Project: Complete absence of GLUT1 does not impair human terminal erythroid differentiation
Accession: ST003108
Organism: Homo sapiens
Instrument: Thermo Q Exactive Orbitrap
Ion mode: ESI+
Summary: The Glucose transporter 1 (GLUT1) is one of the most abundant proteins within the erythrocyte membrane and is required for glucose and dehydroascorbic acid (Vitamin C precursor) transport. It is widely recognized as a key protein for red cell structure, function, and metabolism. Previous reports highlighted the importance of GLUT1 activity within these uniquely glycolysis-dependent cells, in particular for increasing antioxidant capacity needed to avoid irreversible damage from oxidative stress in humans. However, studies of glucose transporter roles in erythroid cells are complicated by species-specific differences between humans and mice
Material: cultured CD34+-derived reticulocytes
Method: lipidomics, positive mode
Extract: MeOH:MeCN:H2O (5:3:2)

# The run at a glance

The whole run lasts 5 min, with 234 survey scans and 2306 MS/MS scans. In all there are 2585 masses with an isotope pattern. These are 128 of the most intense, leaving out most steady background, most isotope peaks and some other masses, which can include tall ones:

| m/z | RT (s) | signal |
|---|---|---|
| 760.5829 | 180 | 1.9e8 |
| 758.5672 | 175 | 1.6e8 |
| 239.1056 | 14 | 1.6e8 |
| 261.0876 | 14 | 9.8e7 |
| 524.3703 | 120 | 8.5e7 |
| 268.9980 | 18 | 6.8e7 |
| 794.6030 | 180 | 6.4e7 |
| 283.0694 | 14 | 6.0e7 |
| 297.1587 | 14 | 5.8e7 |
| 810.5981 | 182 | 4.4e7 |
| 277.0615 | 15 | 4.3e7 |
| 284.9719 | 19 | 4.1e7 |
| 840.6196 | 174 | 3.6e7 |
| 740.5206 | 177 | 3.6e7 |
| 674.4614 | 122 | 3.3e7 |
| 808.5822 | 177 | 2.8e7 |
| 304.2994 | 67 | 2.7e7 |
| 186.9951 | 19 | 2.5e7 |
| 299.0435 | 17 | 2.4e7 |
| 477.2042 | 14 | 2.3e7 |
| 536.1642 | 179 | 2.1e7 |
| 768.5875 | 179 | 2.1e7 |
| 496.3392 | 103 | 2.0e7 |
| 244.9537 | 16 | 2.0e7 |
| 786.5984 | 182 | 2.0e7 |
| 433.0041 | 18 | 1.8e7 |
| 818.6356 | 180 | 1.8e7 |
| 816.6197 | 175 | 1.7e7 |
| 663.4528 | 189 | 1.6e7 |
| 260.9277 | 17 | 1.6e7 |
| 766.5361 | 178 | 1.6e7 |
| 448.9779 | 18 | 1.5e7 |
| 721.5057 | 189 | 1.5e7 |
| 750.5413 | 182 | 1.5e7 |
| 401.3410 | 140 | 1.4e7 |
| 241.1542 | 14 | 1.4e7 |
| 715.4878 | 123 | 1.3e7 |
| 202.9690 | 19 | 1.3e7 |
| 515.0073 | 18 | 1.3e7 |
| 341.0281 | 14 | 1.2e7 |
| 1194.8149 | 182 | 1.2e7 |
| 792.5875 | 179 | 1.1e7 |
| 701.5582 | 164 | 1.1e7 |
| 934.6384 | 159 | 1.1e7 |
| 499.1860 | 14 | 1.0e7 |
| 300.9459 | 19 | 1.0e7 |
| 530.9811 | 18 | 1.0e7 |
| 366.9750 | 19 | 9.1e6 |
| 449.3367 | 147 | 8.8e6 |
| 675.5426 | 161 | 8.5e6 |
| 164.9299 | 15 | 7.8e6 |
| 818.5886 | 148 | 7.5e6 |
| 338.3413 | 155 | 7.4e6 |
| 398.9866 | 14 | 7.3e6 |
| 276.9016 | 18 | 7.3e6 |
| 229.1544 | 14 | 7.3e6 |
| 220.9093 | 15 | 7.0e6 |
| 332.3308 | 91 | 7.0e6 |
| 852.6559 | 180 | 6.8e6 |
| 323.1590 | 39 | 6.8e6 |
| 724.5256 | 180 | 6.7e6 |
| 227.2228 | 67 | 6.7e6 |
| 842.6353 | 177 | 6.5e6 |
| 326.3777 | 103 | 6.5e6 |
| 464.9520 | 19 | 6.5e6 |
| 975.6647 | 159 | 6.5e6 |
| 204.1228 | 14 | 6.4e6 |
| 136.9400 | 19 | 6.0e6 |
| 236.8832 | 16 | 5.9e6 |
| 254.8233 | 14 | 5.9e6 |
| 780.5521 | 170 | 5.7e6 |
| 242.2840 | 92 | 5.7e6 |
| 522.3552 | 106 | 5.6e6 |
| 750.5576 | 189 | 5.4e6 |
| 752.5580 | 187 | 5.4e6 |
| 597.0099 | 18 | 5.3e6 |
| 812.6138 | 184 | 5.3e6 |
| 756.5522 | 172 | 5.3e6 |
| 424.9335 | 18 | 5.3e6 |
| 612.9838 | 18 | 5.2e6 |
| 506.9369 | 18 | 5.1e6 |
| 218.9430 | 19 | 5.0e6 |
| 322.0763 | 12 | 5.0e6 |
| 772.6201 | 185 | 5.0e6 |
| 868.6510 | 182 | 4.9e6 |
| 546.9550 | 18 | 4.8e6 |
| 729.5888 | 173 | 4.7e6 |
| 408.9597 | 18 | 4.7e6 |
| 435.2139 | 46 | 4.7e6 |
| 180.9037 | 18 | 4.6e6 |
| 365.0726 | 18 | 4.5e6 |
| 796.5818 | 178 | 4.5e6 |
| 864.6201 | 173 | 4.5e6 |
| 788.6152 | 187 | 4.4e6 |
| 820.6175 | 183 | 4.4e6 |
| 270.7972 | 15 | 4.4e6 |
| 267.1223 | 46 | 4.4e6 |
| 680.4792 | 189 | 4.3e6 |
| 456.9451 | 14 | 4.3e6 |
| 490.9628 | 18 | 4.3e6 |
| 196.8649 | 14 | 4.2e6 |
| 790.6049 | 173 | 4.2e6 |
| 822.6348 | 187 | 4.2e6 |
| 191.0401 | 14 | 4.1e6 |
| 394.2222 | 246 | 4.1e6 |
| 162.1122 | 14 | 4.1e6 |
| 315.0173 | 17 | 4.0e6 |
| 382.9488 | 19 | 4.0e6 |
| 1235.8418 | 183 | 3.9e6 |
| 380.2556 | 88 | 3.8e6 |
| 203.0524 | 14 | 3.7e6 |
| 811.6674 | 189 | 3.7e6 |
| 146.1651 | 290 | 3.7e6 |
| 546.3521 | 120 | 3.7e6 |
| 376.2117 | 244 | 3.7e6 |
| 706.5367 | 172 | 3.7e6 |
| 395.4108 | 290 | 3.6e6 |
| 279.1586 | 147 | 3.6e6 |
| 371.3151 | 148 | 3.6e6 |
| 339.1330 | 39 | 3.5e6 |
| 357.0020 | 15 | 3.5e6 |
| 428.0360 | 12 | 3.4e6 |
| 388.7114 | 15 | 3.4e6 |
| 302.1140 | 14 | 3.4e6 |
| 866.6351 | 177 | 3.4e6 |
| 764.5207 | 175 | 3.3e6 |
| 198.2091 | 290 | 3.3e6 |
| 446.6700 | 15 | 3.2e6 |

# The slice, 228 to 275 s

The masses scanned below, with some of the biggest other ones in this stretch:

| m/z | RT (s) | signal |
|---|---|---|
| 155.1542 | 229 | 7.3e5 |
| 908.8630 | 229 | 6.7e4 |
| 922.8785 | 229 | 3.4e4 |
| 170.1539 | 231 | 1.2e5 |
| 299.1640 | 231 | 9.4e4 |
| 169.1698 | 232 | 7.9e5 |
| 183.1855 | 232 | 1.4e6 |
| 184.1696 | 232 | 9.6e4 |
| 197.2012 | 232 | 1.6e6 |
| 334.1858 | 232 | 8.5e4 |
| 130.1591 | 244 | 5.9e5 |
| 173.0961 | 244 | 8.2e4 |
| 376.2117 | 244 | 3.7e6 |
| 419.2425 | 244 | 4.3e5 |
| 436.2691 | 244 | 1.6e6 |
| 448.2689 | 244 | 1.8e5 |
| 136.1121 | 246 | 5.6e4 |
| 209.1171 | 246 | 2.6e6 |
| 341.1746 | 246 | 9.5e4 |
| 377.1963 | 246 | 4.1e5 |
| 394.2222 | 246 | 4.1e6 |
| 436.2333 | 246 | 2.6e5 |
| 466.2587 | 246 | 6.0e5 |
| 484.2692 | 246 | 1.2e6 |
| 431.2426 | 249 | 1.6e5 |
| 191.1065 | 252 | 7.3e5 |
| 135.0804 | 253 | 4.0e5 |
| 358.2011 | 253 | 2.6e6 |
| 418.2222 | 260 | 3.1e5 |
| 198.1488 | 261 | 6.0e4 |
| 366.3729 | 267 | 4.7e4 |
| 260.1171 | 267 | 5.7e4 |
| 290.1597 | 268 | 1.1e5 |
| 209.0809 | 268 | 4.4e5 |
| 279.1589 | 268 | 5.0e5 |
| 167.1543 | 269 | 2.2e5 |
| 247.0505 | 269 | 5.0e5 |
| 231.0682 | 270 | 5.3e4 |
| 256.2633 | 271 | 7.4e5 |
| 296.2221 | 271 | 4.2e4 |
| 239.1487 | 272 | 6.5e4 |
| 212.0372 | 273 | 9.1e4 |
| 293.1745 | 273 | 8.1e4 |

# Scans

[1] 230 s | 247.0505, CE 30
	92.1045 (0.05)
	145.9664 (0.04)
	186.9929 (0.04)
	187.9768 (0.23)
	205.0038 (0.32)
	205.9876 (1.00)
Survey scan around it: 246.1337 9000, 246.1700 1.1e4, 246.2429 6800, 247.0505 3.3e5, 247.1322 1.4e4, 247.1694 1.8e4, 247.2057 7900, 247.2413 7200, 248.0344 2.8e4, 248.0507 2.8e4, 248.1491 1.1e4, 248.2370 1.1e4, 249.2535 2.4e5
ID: Likely inorganic or metal-containing ion.

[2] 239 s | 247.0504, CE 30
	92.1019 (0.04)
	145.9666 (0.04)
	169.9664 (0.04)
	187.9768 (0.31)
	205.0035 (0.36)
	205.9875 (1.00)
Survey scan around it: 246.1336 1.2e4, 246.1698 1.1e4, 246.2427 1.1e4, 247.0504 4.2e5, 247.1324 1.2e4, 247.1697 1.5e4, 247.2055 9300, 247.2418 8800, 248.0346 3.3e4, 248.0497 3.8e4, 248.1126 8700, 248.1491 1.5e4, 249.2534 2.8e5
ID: Likely inorganic or metal-containing ion.

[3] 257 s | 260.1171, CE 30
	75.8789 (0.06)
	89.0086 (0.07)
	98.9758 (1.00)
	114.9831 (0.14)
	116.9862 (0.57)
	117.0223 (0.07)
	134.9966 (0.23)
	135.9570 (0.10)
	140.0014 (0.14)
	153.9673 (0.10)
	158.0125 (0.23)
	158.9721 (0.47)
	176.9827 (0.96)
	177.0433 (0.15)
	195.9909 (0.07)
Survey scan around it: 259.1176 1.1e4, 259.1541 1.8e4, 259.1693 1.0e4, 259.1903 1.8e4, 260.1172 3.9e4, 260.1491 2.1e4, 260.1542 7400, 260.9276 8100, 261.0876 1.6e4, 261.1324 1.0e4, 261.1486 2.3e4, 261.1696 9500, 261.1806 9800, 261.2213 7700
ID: Reads as calcium adduct ion (CaC10H22NO4+). The spectrum may be mixed.

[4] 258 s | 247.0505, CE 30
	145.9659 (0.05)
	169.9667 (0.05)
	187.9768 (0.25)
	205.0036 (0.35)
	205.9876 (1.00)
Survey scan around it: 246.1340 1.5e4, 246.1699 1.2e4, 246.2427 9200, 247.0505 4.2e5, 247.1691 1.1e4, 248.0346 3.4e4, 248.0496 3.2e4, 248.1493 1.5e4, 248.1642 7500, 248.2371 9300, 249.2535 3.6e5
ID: Likely inorganic or metal-containing ion.

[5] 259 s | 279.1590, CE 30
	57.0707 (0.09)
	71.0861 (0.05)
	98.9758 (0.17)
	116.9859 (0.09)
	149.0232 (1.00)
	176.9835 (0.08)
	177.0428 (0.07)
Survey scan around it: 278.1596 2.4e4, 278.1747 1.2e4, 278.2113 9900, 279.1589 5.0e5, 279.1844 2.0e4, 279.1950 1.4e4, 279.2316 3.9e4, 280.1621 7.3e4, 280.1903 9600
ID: Peaks explained: 149.0232 C8H5O3+, 57.0707 C4H9+. Tentatively MEHP, CCCCC(CC)COC(=O)c1ccccc1C(=O)O (C16H22O4, [M+H]+). Class: Benzene and substituted derivatives.
Chance of each structure for C16H22O4 [M+H]+: MEHP, CCCCC(CC)COC(=O)c1ccccc1C(=O)O 55%; Dibutyl phthalate, CCCCOC(=O)c1ccccc1C(=O)OCCCC 8%; Octyl hydrogen phthalate, CCCCCCCCOC(=O)c1ccccc1C(=O)O 6%; Diisobutyl phthalate, CC(C)COC(=O)c1ccccc1C(=O)OCC(C)C 4%; not listed 27%

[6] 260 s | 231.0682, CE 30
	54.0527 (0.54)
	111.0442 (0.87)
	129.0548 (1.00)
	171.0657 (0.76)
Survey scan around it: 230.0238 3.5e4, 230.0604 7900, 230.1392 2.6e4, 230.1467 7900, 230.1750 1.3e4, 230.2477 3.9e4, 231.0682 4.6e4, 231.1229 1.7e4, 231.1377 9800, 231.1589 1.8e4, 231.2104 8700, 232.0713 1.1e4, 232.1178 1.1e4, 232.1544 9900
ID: Peaks explained: 171.0657 C8H11O4+, 129.0548 C6H9O3+, 111.0442 C6H7O2+. Ion formula probably C10H15O4S+. The spectrum may be mixed.
Chance of each structure for C10H14O4S [M+H]+: C=C1OC(C)=C(COC(=O)SCCC)O1 14%; not listed 86%

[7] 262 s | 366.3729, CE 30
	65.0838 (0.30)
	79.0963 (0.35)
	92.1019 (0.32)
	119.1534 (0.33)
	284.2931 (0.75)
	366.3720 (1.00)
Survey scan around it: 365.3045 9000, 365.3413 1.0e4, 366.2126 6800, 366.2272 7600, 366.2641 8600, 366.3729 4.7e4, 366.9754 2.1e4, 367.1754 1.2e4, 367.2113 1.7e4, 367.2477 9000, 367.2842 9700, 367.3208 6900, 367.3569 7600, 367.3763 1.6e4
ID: Composition C24H48NO+; not identified further. This scan alone may not settle the call.

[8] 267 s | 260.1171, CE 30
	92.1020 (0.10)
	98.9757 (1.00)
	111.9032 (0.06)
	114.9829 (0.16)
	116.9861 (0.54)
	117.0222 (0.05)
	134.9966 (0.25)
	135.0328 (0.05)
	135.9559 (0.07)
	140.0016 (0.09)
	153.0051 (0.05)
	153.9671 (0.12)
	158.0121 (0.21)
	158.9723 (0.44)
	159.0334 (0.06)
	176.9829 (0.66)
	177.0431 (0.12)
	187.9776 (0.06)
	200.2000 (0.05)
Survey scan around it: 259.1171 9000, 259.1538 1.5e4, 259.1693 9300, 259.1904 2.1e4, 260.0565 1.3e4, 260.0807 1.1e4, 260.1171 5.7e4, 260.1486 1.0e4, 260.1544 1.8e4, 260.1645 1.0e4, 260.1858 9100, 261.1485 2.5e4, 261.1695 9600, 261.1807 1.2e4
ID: Reads as calcium adduct ion (CaC10H22NO4+). The spectrum may be mixed.

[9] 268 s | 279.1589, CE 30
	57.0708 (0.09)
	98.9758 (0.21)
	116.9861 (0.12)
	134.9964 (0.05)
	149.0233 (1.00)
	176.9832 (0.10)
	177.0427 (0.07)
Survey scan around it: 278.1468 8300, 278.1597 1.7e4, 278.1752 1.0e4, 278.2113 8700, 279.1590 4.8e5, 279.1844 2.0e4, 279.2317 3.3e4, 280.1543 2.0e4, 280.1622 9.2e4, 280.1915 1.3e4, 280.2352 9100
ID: Fragments: 149.0233 C8H5O3+, 57.0708 C4H9+. Tentatively MEHP, CCCCC(CC)COC(=O)c1ccccc1C(=O)O (C16H22O4, [M+H]+). Class: Benzene and substituted derivatives.
Chance of each structure for C16H22O4 [M+H]+: MEHP, CCCCC(CC)COC(=O)c1ccccc1C(=O)O 55%; Dibutyl phthalate, CCCCOC(=O)c1ccccc1C(=O)OCCCC 8%; Octyl hydrogen phthalate, CCCCCCCCOC(=O)c1ccccc1C(=O)O 6%; Diisobutyl phthalate, CC(C)COC(=O)c1ccccc1C(=O)OCC(C)C 4%; not listed 27%

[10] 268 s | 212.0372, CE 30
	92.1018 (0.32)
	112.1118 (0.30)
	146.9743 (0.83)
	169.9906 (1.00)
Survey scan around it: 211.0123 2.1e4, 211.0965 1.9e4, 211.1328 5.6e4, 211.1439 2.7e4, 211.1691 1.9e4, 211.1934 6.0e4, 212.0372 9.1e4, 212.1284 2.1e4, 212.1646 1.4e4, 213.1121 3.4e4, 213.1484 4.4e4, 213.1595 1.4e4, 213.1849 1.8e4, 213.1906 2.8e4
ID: Reads as iron adduct ion (FeC8H14NO2+). This scan alone may not settle the call.

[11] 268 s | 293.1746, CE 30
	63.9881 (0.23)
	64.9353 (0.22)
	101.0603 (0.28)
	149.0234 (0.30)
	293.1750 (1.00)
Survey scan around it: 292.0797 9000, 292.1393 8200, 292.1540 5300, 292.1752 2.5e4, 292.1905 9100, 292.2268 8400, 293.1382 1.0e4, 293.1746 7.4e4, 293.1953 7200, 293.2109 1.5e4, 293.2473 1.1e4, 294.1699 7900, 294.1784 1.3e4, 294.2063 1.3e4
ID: Assigned product ions: 149.0234 C8H5O3+, 101.0603 C5H9O2+. Ion formula probably C17H25O4+.
Chance of each structure for C17H24O4 [M+H]+: monoisononyl phthalate, CC(C)CCCCCCOC(=O)c1ccccc1C(=O)O 14%; 2-(3-methyloctan-4-yloxycarbonyl)benzoic acid, CCCCC(OC(=O)c1ccccc1C(=O)O)C(C)CC 3%; not listed 83%

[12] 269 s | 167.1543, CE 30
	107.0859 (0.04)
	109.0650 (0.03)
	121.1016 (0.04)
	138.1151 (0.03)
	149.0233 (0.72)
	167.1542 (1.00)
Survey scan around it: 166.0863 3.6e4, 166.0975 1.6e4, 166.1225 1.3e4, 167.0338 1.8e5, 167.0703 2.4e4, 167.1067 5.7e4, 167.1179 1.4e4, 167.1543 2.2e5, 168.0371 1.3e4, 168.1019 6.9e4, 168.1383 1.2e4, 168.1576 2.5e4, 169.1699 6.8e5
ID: Ion formula probably C10H19N2+. This spectrum alone may not be enough to confirm it. The spectrum may be mixed.

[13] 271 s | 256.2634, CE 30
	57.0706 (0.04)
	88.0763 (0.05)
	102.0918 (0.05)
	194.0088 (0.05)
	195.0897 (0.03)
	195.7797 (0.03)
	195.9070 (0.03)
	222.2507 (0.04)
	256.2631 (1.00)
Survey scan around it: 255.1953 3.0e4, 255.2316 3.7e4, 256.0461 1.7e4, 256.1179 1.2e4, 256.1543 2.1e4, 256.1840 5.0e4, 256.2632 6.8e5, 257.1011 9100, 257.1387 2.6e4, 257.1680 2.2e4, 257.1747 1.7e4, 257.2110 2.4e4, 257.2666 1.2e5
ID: Fragments: 102.0918 C5H12NO+, 88.0763 C4H10NO+, 57.0706 C4H9+. Composition C16H34NO+; not identified further.

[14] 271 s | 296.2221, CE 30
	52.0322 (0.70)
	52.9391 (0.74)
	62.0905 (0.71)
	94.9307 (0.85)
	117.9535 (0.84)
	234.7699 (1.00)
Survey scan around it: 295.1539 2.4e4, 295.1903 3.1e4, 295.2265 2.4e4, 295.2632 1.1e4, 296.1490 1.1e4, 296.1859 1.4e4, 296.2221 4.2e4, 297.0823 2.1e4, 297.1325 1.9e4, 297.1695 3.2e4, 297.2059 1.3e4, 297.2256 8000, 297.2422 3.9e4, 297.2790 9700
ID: Ion formula probably C17H30NO3+. This scan alone may not settle the call. Much of the strong signal is not assigned to this ion. The spectrum may be mixed.

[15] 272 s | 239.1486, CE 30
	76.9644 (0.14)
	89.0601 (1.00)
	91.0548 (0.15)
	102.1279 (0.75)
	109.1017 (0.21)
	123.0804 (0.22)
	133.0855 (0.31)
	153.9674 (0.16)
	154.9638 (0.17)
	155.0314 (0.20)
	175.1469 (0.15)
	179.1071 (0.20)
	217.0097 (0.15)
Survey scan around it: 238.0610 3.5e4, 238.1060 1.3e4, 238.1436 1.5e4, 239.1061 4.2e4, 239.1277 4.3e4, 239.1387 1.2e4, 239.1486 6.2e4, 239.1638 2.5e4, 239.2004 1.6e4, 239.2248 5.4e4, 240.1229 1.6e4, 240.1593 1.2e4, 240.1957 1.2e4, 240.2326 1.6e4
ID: Assigned product ions: 133.0855 C6H13O3+, 123.0804 C8H11O+, 109.1017 C8H13+, 89.0601 C4H9O2+. Tentatively pentaethylene glycol, OCCOCCOCCOCCOCCO (C10H22O6, [M+H]+). The spectrum may be mixed.

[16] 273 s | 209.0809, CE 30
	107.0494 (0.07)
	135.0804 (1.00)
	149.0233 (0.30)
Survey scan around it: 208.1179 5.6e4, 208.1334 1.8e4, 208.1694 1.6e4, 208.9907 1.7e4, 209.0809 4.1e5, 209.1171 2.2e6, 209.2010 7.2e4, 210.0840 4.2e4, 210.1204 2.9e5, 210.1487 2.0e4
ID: Fragments: 149.0233 C8H5O3+, 135.0804 C9H11O+, 107.0494 C7H7O+. Ion C11H13O4+, likely [M+H]+ of C11H12O4; structure open. The spectrum may be mixed.

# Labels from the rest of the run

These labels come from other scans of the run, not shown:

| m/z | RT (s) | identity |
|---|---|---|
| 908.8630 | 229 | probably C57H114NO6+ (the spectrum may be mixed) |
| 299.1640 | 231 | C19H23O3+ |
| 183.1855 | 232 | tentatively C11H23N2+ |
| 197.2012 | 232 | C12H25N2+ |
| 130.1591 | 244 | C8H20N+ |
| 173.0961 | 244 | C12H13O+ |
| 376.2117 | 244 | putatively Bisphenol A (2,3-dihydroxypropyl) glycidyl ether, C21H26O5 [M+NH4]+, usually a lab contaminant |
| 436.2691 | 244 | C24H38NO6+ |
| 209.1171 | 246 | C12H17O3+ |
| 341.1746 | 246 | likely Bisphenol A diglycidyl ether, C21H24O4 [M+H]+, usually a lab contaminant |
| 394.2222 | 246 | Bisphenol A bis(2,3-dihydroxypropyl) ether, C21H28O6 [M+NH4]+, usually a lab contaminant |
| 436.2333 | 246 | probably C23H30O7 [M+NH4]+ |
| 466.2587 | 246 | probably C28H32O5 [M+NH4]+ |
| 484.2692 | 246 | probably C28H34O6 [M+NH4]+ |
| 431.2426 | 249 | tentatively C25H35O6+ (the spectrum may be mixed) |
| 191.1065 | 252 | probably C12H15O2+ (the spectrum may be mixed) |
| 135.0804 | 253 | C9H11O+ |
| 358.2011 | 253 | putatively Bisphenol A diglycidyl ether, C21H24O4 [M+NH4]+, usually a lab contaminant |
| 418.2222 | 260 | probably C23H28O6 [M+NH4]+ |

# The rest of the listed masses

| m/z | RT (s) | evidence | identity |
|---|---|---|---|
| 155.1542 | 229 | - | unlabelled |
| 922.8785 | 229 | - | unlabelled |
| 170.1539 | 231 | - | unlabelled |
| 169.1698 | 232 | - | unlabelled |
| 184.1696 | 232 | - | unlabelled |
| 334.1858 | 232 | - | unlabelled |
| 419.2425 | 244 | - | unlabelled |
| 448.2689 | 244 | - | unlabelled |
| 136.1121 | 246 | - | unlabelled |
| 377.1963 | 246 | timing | probably [M+H]+ of the molecule that gives 394.2222 (Bisphenol A bis(2,3-dihydroxypropyl) ether), usually a lab contaminant |
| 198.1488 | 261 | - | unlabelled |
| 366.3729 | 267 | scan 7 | probably C24H48NO+ |
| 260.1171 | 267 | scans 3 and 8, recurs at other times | probably a calcium adduct ion (perhaps background, or a peak's tail) |
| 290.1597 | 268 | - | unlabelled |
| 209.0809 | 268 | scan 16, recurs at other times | probably C11H12O4 [M+H]+ (the spectrum may be mixed) (perhaps background, or a peak's tail) |
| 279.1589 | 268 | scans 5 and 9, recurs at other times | tentatively MEHP, C16H22O4 [M+H]+, usually a lab contaminant (perhaps background, or a peak's tail) |
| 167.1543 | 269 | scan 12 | tentatively C10H19N2+ (the spectrum may be mixed) |
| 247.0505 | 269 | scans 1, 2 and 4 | probably an inorganic or metal-containing ion |
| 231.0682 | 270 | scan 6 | tentatively C10H15O4S+ (the spectrum may be mixed) |
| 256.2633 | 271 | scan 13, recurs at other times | probably C16H34NO+ (perhaps background, or a peak's tail) |
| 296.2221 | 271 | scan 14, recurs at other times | tentatively C17H30NO3+ (the spectrum may be mixed) (perhaps background, or a peak's tail) |
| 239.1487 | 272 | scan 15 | tentatively pentaethylene glycol, C10H22O6 [M+H]+ (the spectrum may be mixed), usually a lab contaminant |
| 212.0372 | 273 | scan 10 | probably an iron adduct ion |
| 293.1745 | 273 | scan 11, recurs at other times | tentatively C17H25O4+ (perhaps background, or a peak's tail) |

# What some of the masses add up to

- At 246 s, 2 masses probably come from one molecule, Bisphenol A bis(2,3-dihydroxypropyl) ether (C21H28O6), usually a lab contaminant: 394.2222 [M+NH4]+ and 377.1963 [M+H]+.